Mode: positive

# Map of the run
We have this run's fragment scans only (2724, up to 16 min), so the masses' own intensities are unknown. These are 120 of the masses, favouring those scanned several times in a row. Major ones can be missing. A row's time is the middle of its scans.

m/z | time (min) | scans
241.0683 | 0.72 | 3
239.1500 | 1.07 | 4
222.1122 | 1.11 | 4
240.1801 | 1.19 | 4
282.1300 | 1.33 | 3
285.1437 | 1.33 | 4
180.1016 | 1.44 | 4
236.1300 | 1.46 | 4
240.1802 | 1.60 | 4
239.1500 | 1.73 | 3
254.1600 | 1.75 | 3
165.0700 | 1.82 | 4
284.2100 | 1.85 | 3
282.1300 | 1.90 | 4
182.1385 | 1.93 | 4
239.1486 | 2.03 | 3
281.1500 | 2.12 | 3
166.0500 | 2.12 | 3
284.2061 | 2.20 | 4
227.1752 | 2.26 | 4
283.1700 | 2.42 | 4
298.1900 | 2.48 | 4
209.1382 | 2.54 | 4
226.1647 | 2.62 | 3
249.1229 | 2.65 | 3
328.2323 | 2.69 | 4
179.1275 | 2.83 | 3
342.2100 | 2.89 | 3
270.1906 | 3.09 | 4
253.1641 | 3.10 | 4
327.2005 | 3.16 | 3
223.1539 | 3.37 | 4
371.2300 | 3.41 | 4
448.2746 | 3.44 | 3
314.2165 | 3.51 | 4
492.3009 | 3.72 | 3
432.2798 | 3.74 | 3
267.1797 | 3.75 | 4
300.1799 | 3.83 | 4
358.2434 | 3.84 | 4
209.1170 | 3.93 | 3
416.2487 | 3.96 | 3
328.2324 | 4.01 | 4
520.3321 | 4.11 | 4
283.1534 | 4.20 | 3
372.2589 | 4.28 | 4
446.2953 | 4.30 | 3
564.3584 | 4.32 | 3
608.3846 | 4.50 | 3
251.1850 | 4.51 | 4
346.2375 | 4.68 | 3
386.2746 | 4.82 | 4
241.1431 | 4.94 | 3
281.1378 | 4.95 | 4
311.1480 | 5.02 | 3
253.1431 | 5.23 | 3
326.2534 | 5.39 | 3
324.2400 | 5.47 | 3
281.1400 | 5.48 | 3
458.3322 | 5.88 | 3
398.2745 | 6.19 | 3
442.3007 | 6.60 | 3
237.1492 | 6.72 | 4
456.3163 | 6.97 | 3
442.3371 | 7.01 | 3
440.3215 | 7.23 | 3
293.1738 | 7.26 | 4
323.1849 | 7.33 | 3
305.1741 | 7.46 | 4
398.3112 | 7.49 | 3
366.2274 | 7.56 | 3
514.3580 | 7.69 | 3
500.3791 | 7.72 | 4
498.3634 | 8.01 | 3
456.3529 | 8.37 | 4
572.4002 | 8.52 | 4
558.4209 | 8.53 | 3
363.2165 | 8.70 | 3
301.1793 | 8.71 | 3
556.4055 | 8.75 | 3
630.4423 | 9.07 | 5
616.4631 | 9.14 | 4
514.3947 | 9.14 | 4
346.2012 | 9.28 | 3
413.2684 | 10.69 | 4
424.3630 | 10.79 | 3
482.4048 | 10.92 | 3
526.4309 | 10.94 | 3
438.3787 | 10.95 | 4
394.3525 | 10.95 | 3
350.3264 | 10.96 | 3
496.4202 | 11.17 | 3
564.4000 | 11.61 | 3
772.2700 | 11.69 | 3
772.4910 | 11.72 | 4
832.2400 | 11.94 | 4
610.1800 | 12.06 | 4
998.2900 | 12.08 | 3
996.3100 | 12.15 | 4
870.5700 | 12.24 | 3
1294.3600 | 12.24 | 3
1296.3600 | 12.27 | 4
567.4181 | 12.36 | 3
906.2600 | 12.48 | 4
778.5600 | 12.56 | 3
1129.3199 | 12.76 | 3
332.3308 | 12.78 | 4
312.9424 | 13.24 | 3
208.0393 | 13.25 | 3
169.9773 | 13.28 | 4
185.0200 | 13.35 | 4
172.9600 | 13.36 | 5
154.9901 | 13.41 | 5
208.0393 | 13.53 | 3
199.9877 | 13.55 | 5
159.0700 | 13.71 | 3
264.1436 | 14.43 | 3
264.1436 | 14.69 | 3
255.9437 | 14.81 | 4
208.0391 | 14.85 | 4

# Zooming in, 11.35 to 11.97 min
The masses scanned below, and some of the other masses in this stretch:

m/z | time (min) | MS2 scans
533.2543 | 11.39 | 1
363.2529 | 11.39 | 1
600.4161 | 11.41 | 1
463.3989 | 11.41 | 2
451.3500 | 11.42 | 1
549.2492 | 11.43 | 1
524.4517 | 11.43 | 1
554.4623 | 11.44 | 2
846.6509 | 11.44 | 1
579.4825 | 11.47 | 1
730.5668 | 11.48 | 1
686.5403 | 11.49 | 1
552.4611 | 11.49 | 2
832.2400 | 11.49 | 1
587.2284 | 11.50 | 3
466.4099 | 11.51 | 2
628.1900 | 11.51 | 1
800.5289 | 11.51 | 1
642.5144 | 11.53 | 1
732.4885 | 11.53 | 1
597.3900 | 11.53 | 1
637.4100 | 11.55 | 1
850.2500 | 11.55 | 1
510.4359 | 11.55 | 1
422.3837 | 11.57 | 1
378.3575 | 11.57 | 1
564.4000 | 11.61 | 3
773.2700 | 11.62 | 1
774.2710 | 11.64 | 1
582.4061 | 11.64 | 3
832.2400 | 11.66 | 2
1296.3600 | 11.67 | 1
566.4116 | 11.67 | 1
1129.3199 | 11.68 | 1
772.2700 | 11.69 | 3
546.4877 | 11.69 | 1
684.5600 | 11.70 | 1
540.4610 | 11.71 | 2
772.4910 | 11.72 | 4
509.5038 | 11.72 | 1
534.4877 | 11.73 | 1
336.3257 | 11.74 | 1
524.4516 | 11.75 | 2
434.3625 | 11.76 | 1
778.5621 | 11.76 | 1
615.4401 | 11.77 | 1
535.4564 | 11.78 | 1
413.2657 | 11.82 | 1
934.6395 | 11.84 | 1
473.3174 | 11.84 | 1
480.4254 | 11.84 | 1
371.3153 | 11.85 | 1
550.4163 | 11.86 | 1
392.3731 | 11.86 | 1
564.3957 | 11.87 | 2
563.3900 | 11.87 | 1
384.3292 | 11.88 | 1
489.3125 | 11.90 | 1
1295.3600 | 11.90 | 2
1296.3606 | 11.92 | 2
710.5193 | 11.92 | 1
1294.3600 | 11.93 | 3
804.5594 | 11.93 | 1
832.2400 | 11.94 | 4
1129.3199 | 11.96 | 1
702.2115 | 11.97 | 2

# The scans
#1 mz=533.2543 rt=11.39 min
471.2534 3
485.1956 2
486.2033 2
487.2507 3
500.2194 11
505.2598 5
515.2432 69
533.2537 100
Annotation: C33H33N4O3+; most likely C33H32N4O3 as [M+H]+. No structure assigned. (p = 0.81). Likely class: Tetrapyrroles and derivatives.
Peaks: 533.2537 = precursor | 515.2432 = C33H31N4O2+ (H2O lost) | 505.2598 = C32H33N4O2+ (CO lost) | 500.2194 = C32H28N4O2+• | 471.2534 = C32H31N4+ (CH2O3 lost)

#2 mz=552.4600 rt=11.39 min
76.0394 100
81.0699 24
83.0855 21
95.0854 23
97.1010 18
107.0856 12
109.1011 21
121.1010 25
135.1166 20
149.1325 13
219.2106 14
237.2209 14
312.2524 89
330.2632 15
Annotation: Tentatively CC(C)CCCCCCCC=CCCC(=O)OC(CCCCCCCCCCC(C)C)CC(=O)NCC(=O)O or a related isomer (C33H61NO5, [M+H]+). (p = 0.51). Likely class: Carboxylic acids and derivatives.
Peaks: 330.2632 = C18H36NO4+ | 312.2524 = C18H34NO3+ | 237.2209 = C16H29O+ | 219.2106 = C16H27+ | 149.1325 = C11H17+ | 135.1166 = C10H15+ | 109.1011 = C8H13+ | 107.0856 = C8H11+ | 97.1010 = C7H13+ | 95.0854 = C7H11+ | 83.0855 = C6H11+ | 81.0699 = C6H9+ | 76.0394 = C2H6NO2+
Structure candidates for C33H61NO5 [M+H]+, most likely first: CC(C)CCCCCCCC=CCCC(=O)OC(CCCCCCCCCCC(C)C)CC(=O)NCC(=O)O 0.21 | 2-[8-[(Z)-pentadec-9-enoyl]oxyhexadecanoylamino]acetic acid, CCCCCC=CCCCCCCCC(=O)OC(CCCCCCCC)CCCCCCC(=O)NCC(=O)O 0.07 | none of these 0.72

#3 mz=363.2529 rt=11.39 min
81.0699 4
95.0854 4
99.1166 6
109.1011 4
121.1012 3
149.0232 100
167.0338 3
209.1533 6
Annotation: The ion is C22H35O4+. (p = 1.00).
Peaks: 209.1533 = C13H21O2+ (C9H14O2 lost) | 149.0232 = C8H5O3+ | 109.1011 = C8H13+ | 99.1166 = C7H15+ | 95.0854 = C7H11+ | 81.0699 = C6H9+

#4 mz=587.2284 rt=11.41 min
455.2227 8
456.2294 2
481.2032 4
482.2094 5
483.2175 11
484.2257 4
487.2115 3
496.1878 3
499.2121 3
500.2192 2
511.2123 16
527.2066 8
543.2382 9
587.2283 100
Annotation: Best ion formula, uncertain: C35H31N4O5+. This scan alone may not settle the call. (p = 0.73).
Peaks: 587.2283 = precursor | 543.2382 = C34H31N4O3+ (CO2 lost) | 527.2066 = C33H27N4O3+ (C2H4O2 lost) | 511.2123 = C33H27N4O2+ (C2H4O3 lost) | 500.2192 = C32H28N4O2+• | 499.2121 = C32H27N4O2+ (C3H4O3 lost) | 496.1878 = C32H24N4O2+• | 487.2115 = C31H27N4O2+ (C4H4O3 lost) | 484.2257 = C34H30NO2+ (CHN3O3 lost) | 483.2175 = C32H27N4O+ (C3H4O4 lost) | 481.2032 = C34H27NO2+• | 456.2294 = C31H28N4+• | 455.2227 = C31H27N4+ (C4H4O5 lost)
Structure candidates for C35H30N4O5 [M+H]+, most likely first: C=CC1=C(C)c2cc3[nH]c(c(C=CC(=O)O)c3C)c3c4nc(cc5[nH]c(cc1n2)c(C)c5C=C)C(C)=C4C(=O)C3C(=O)OC 0.27 | none of these 0.73

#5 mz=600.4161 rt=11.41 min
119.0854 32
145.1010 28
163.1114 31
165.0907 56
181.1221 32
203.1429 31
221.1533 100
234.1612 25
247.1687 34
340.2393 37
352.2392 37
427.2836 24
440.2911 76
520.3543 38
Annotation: Small ions: 163.1114 C11H15O+, 119.0854 C9H11+. Tentative formulas, best first: C36H59NO4P+ 0.13. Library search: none.

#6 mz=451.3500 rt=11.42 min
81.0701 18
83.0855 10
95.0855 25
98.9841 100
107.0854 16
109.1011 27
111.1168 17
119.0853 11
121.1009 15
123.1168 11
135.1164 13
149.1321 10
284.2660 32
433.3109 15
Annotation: Small ions: 149.1321 C11H17+, 135.1164 C10H15+, 123.1168 C9H15+, 119.0853 C9H11+, 111.1168 C8H15+, 109.1011 C8H13+, 107.0854 C8H11+, 95.0855 C7H11+, 83.0855 C6H11+, 81.0701 C6H9+. No confident formula. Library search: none.

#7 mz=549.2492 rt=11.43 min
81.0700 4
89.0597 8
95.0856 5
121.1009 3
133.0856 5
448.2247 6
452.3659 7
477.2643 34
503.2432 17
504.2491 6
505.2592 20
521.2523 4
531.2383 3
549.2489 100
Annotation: C33H33N4O4+; most likely C33H32N4O4 as [M+H]+. No structure assigned. (p = 0.86).
Peaks: 549.2489 = precursor | 531.2383 = C33H31N4O3+ (H2O lost) | 521.2523 = C32H33N4O3+ (CO lost) | 505.2592 = C32H33N4O2+ (CO2 lost) | 503.2432 = C32H31N4O2+ (CH2O2 lost) | 477.2643 = C31H33N4O+ (C2O3 lost) | 95.0856 = C7H11+ | 81.0700 = C6H9+
Structure candidates for C33H32N4O4 [M+H]+, most likely first: C=Cc1c(C)c2cc3nc4c5c6nc(cc7[nH]c(cc1[nH]2)c(C)c7CC)C(C)=C6C(=O)OC5(O)C(=O)CCC4C3C 0.35 | C=CC1=C(C)c2cc3[nH]c(c4c5[nH]c(cc6nc(cc1n2)C(C)=C6CC)c(C)c5C(=O)OC4=O)C(CCC=O)C3C (in silico) 0.04 | none of these 0.61

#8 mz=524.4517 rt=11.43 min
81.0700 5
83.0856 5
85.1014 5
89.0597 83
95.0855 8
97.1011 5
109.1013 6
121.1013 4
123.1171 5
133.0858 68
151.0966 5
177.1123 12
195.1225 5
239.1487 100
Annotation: C28H62NO7+; most likely C28H58O7 as [M+NH4]+. No structure assigned. (p = 0.76).
Peaks: 239.1487 = C10H23O6+ | 195.1225 = C8H19O5+ | 151.0966 = C6H15O4+ | 123.1171 = C9H15+ | 109.1013 = C8H13+ | 97.1011 = C7H13+ | 95.0855 = C7H11+ | 85.1014 = C6H13+ | 83.0856 = C6H11+ | 81.0700 = C6H9+
Structure candidates for C28H58O7 [M+NH4]+, most likely first: CCCCCCCCCCCCCCCCOCCOCCOCCOCCOCCOCCO 0.24 | CCCCCCCCCCCCCCCCC(O)COCCOCCOCCOCCOCCO (in silico) 0.03 | none of these 0.73

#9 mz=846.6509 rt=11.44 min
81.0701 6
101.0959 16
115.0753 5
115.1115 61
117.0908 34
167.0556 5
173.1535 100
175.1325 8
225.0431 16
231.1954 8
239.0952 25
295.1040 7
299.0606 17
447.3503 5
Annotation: C43H92NO14+; most likely C43H88O14 as [M+NH4]+. No structure assigned. (p = 0.80).
Peaks: 299.0606 = C9H15O11+ | 231.1954 = C13H27O3+ | 175.1325 = C9H19O3+ | 173.1535 = C10H21O2+ | 167.0556 = C5H11O6+ | 117.0908 = C6H13O2+ | 115.1115 = C7H15O+ | 115.0753 = C6H11O2+ | 101.0959 = C6H13O+ | 81.0701 = C6H9+
Structure candidates for C43H88O14 [M+NH4]+, most likely first: CCCCOCC(C)OCC(C)OCC(C)OCC(C)OCC(C)OCC(C)OCC(C)OCC(C)OCC(C)OCC(C)OCC(C)OCC(C)OCC(C)O (in silico) 0.17 | CCCCOC(C)COC(C)COC(C)COC(C)COC(C)COC(C)COC(C)COC(C)COC(C)COC(C)COC(C)COC(C)COC(C)CO 0.09 | none of these 0.74

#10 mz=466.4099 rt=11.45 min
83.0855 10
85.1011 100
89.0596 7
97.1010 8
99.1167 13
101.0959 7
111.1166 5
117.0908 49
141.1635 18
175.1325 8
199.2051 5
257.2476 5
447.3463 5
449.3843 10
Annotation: C25H56NO6+; most likely C25H52O6 as [M+NH4]+. No structure assigned. (p = 0.97). Likely class: Organooxygen compounds.
Peaks: 449.3843 = C25H53O6+ (NH3 lost) | 199.2051 = C13H27O+ | 175.1325 = C9H19O3+ | 141.1635 = C10H21+ | 117.0908 = C6H13O2+ | 111.1166 = C8H15+ | 101.0959 = C6H13O+ | 99.1167 = C7H15+ | 97.1010 = C7H13+ | 85.1011 = C6H13+ | 83.0855 = C6H11+
Structure candidates for C25H52O6 [M+NH4]+, most likely first: CCCCCCCCCCOCC(C)OCC(C)OCC(C)OCC(C)OCC(C)O (in silico) 0.19 | CCCCCCCCCCOC(C)COC(C)COC(C)COC(C)COC(C)CO 0.04 | none of these 0.77

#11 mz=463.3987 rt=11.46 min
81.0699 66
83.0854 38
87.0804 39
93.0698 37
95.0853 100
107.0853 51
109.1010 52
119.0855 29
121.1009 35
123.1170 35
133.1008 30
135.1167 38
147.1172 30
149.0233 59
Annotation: Small ions: 135.1167 C10H15+, 123.1170 C9H15+, 119.0855 C9H11+, 109.1010 C8H13+, 107.0853 C8H11+, 95.0853 C7H11+, 93.0698 C7H9+, 87.0804 C5H11O+, 83.0854 C6H11+, 81.0699 C6H9+. No confident formula. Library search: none.

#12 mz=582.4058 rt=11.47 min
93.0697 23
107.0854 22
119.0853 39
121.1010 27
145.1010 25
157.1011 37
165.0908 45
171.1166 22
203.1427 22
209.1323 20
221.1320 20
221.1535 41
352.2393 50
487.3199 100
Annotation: Small ions: 171.1166 C13H15+, 165.0908 C10H13O2+, 157.1011 C12H13+, 119.0853 C9H11+, 107.0854 C8H11+, 93.0697 C7H9+. No confident formula. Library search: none.

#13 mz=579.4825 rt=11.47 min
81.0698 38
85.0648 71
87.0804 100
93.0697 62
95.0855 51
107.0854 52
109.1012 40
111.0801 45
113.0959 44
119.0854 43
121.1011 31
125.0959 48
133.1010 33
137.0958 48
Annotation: Tentative formulas, best first: C32H67O8+ 0.72. Top candidate: [M+H]+ of C32H66O8. Assuming C32H67O8+: fragment formulas: 137.0958 C9H13O+, 125.0959 C8H13O+, 119.0854 C9H11+, 113.0959 C7H13O+, 111.0801 C7H11O+, 109.1012 C8H13+, 107.0854 C8H11+, 95.0855 C7H11+, 93.0697 C7H9+, 87.0804 C5H11O+, 85.0648 C5H9O+, 81.0698 C6H9+. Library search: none.

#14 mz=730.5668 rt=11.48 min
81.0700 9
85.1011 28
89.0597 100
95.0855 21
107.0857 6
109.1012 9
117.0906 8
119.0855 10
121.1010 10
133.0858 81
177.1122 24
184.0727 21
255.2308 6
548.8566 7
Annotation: C37H80NO12+; most likely C37H76O12 as [M+NH4]+. No structure assigned. (p = 0.75).
Peaks: 255.2308 = C16H31O2+ | 177.1122 = C8H17O4+ | 119.0855 = C9H11+ | 117.0906 = C6H13O2+ | 109.1012 = C8H13+ | 107.0857 = C8H11+ | 95.0855 = C7H11+ | 89.0597 = C4H9O2+ | 85.1011 = C6H13+ | 81.0700 = C6H9+
Structure candidates for C37H76O12 [M+NH4]+, most likely first: CCCCCCCCCCCCCCCOCCOCCOCCOCCOCCOCCOCCOCCOCCOCCOCCO 0.35 | none of these 0.65

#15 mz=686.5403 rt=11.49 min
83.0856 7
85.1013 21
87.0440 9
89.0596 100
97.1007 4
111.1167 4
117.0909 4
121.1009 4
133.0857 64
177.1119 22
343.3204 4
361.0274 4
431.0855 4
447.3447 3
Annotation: Tentatively CCCCCCCCCCCCCCCOCCOCCOCCOCCOCCOCCOCCOCCOCCOCCO or a related isomer (C35H72O11, [M+NH4]+). (p = 0.61).
Peaks: 343.3204 = C21H43O3+ | 177.1119 = C8H17O4+ | 89.0596 = C4H9O2+ | 87.0440 = C4H7O2+ | 85.1013 = C6H13+ | 83.0856 = C6H11+

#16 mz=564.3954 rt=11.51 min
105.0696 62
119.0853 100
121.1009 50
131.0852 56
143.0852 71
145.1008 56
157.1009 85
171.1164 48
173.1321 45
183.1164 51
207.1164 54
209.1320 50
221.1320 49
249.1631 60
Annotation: Small ions: 173.1321 C13H17+, 171.1164 C13H15+, 157.1009 C12H13+, 143.0852 C11H11+, 131.0852 C10H11+, 119.0853 C9H11+, 105.0696 C8H9+. No confident formula. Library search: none.

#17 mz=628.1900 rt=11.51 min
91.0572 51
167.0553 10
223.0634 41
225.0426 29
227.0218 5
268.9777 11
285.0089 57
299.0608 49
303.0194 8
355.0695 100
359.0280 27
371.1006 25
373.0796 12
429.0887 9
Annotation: Reads as siloxane background ion. (p = 0.95)

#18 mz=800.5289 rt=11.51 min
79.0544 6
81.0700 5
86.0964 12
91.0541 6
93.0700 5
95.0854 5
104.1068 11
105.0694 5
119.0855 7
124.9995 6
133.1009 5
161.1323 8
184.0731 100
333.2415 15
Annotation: Small ions: 161.1323 C12H17+, 119.0855 C9H11+, 105.0694 C8H9+, 104.1068 C5H14NO+, 95.0854 C7H11+, 91.0541 C7H7+, 86.0964 C5H12N+, 79.0544 C6H7+. No confident formula. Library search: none.

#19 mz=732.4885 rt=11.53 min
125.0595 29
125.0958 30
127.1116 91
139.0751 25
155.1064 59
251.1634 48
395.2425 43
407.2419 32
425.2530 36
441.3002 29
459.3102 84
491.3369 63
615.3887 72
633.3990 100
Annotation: C38H70NO12+; most likely C38H66O12 as [M+NH4]+. No structure assigned. (p = 0.99).
Peaks: 633.3990 = C36H57O9+ | 615.3887 = C36H55O8+ | 425.2530 = C23H37O7+ | 395.2425 = C22H35O6+ | 251.1634 = C15H23O3+ | 155.1064 = C9H15O2+ | 139.0751 = C8H11O2+ | 127.1116 = C8H15O+ | 125.0958 = C8H13O+ | 125.0595 = C7H9O2+

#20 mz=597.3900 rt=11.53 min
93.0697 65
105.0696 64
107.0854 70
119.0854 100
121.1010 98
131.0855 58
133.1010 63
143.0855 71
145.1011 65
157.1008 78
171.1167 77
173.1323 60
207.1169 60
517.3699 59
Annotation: The ion is C40H53O4+. (p = 1.00). Likely class: Prenol lipids.
Peaks: 207.1169 = C16H15+ | 173.1323 = C13H17+ | 171.1167 = C13H15+ | 157.1008 = C12H13+ | 143.0855 = C11H11+ | 131.0855 = C10H11+ | 119.0854 = C9H11+ | 107.0854 = C8H11+ | 105.0696 = C8H9+ | 93.0697 = C7H9+

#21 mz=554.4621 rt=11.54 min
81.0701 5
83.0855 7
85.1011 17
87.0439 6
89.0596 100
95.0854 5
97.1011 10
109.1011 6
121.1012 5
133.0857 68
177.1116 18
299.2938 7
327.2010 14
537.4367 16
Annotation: C29H64NO8+; most likely C29H60O8 as [M+NH4]+. No structure assigned. (p = 0.97). Likely class: Organooxygen compounds.
Peaks: 537.4367 = C29H61O8+ (NH3 lost) | 327.2010 = C14H31O8+ | 299.2938 = C19H39O2+ | 109.1011 = C8H13+ | 97.1011 = C7H13+ | 95.0854 = C7H11+ | 87.0439 = C4H7O2+ | 85.1011 = C6H13+ | 83.0855 = C6H11+ | 81.0701 = C6H9+
Structure candidates for C29H60O8 [M+NH4]+, most likely first: CCCCCCCCCCCCCCCOCCOCCOCCOCCOCCOCCOCCO 0.48 | none of these 0.52

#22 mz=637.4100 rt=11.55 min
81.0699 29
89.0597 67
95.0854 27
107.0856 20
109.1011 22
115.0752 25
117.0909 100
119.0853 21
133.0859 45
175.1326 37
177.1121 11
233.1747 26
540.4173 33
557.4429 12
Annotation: Losses from the precursor: HPO3 to 557.4429. Small ions: 119.0853 C9H11+, 117.0909 C6H13O2+, 115.0752 C6H11O2+, 109.1011 C8H13+, 107.0856 C8H11+, 95.0854 C7H11+, 89.0597 C4H9O2+, 81.0699 C6H9+. Often a marker: 89.0597 (polyethylene glycol unit); isomers are possible. No confident formula. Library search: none.

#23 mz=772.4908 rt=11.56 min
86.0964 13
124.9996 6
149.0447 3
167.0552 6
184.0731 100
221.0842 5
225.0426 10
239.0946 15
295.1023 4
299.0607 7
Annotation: Level 3: PC 36:9 | C44H70NO8P | [M+H]+.
Peaks: 239.0946 = C15H13NO2+• | 184.0731 = C5H15NO4P+ | 124.9996 = C2H6O4P+ | 86.0964 = C5H12N+

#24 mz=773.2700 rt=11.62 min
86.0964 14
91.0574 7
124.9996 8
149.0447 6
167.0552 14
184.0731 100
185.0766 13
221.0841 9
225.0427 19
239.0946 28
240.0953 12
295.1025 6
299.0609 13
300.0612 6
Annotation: Small ions: 149.0447 C5H9O5+, 86.0964 C5H12N+. No confident formula. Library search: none.

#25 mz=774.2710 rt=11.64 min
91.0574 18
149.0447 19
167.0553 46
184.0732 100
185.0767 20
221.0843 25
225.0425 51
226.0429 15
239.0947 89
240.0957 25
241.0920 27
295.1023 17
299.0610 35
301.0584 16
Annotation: Reads as siloxane background ion. (p = 0.95)

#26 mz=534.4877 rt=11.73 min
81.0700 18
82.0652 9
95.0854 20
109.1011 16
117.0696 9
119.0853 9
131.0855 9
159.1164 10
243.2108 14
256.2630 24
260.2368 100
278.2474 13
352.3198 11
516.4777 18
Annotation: A weak lead: Cer 34:3;O2, C34H63NO3, [M+H]+. (p = 0.63).
Peaks: 516.4777 = C34H62NO2+ (H2O lost) | 352.3198 = C22H42NO2+ (C12H22O lost) | 278.2474 = C18H32NO+ | 260.2368 = C18H30N+ | 256.2630 = C16H34NO+ | 243.2108 = C18H27+ | 131.0855 = C10H11+ | 119.0853 = C9H11+ | 117.0696 = C9H9+ | 109.1011 = C8H13+ | 95.0854 = C7H11+ | 82.0652 = C5H8N+ | 81.0700 = C6H9+

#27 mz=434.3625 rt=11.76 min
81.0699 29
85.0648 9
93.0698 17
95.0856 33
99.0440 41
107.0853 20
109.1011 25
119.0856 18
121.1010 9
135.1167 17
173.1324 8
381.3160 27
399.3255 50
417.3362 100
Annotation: The ion is C27H48NO3+. (p = 1.00).
Peaks: 417.3362 = C27H45O3+ (NH3 lost) | 399.3255 = C27H43O2+ (H2O + NH3 lost) | 173.1324 = C13H17+ | 135.1167 = C10H15+ | 119.0856 = C9H11+ | 109.1011 = C8H13+ | 107.0853 = C8H11+ | 99.0440 = C5H7O2+ | 95.0856 = C7H11+ | 93.0698 = C7H9+ | 85.0648 = C5H9O+ | 81.0699 = C6H9+

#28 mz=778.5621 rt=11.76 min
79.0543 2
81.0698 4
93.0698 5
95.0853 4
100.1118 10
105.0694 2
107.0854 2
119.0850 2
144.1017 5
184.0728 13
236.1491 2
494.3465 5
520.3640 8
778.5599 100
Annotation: Level 3: DGTS 38:9 | C48H75NO7 | [M+H]+.
Peaks: 778.5599 = precursor | 520.3640 = C30H50NO6+ | 494.3465 = C28H48NO6+ | 236.1491 = C10H22NO5+ | 144.1017 = C7H14NO2+ | 119.0850 = C9H11+ | 107.0854 = C8H11+ | 105.0694 = C8H9+ | 100.1118 = C6H14N+ | 95.0853 = C7H11+ | 93.0698 = C7H9+ | 81.0698 = C6H9+ | 79.0543 = C6H7+

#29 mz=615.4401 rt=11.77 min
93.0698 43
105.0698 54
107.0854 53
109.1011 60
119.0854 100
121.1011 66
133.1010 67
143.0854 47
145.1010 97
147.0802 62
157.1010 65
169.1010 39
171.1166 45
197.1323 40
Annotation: The ion is C41H59O4+. (p = 0.93). Likely class: Prenol lipids.
Peaks: 197.1323 = C15H17+ | 171.1166 = C13H15+ | 169.1010 = C13H13+ | 157.1010 = C12H13+ | 147.0802 = C10H11O+ | 143.0854 = C11H11+ | 119.0854 = C9H11+ | 109.1011 = C8H13+ | 107.0854 = C8H11+ | 105.0698 = C8H9+ | 93.0698 = C7H9+

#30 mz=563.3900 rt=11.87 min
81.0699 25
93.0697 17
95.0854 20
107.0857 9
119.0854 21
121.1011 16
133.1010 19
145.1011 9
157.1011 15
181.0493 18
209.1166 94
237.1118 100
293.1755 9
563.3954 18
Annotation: Best ion formula, uncertain: C40H51O2+. Some main peaks are unassigned, so the spectrum may be mixed.

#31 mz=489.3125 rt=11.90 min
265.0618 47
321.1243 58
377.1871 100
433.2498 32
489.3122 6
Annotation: C29H46O4P+; most likely C29H45O4P as [M+H]+. No structure assigned. (p = 0.95). Likely class: Organic phosphoric acids and derivatives.
Peaks: 489.3122 = precursor | 433.2498 = C25H38O4P+ (C4H8 lost) | 377.1871 = C21H30O4P+ (C8H16 lost) | 321.1243 = C17H22O4P+ (C12H24 lost) | 265.0618 = C13H14O4P+

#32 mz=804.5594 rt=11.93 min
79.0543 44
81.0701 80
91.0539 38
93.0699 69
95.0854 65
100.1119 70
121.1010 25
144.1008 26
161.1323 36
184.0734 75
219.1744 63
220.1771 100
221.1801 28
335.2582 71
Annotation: Small ions: 161.1323 C12H17+, 100.1119 C6H14N+, 95.0854 C7H11+, 93.0699 C7H9+, 91.0539 C7H7+, 81.0701 C6H9+, 79.0543 C6H7+. Often a marker: 91.0539 (benzyl or tropylium); isomers are possible. No confident formula. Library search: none.

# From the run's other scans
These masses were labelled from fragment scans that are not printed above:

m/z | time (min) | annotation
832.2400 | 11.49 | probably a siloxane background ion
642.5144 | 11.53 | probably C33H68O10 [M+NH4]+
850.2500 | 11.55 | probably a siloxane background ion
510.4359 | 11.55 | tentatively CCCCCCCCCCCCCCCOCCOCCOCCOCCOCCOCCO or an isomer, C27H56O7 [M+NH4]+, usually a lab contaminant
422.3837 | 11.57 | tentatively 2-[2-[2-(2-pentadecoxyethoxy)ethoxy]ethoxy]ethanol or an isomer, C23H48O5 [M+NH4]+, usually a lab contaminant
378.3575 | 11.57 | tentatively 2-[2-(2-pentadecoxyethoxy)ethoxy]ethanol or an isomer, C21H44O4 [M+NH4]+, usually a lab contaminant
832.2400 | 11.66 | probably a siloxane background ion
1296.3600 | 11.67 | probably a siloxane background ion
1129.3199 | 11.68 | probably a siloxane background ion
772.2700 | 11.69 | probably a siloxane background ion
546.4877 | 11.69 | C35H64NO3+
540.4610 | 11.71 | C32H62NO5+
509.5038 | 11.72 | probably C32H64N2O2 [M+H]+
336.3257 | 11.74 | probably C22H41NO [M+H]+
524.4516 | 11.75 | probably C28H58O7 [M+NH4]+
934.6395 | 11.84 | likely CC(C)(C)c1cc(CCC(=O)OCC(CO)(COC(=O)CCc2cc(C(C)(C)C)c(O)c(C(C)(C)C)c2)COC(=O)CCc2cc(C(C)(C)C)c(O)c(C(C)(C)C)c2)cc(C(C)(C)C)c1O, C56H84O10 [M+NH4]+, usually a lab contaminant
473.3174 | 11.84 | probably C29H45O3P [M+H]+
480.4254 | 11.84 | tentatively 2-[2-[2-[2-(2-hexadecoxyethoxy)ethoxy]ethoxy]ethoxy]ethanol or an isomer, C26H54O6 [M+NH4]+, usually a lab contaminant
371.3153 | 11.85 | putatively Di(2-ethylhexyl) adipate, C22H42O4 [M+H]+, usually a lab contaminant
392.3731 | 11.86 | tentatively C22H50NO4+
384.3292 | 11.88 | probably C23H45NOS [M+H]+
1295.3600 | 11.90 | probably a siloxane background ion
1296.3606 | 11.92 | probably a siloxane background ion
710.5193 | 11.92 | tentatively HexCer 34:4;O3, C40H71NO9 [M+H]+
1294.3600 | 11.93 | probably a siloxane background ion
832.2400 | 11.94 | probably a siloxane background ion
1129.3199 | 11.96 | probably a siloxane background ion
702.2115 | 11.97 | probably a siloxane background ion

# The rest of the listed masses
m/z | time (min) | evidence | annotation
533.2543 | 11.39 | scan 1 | probably C33H32N4O3 [M+H]+
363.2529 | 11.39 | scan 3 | C22H35O4+
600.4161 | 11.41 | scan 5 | no label
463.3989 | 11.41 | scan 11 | no label
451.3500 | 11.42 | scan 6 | no label
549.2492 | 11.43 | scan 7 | probably C33H32N4O4 [M+H]+
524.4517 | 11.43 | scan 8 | probably C28H58O7 [M+NH4]+
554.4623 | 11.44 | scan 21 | probably C29H60O8 [M+NH4]+, in a PEG-type series, so probably a contaminant
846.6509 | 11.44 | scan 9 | probably C43H88O14 [M+NH4]+
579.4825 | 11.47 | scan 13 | no label
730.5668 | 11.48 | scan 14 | probably C37H76O12 [M+NH4]+
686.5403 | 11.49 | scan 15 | tentatively CCCCCCCCCCCCCCCOCCOCCOCCOCCOCCOCCOCCOCCOCCOCCO or an isomer, C35H72O11 [M+NH4]+, usually a lab contaminant
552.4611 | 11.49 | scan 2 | tentatively CC(C)CCCCCCCC=CCCC(=O)OC(CCCCCCCCCCC(C)C)CC(=O)NCC(=O)O or an isomer, C33H61NO5 [M+H]+
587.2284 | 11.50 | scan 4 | tentatively C35H31N4O5+
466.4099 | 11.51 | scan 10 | probably C25H52O6 [M+NH4]+, in a PEG-type series, so probably a contaminant
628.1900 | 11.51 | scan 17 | probably a siloxane background ion
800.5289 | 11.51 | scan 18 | no label
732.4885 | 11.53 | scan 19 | probably C38H66O12 [M+NH4]+
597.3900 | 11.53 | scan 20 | C40H53O4+
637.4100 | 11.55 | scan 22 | no label
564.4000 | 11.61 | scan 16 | no label
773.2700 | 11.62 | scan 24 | no label
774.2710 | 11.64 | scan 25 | probably a siloxane background ion
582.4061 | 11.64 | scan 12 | no label
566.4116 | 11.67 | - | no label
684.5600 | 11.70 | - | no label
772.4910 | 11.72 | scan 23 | PC 36:9, C44H70NO8P [M+H]+
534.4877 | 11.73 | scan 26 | tentatively Cer 34:3;O2, C34H63NO3 [M+H]+
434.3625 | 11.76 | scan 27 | C27H48NO3+
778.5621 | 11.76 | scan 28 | DGTS 38:9, C48H75NO7 [M+H]+
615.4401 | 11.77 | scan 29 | C41H59O4+
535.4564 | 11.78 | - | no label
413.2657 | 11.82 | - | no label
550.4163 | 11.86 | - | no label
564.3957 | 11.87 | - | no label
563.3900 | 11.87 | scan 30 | tentatively C40H51O2+ (the spectrum may be mixed)
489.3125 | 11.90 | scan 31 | probably C29H45O4P [M+H]+
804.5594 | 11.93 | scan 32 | no label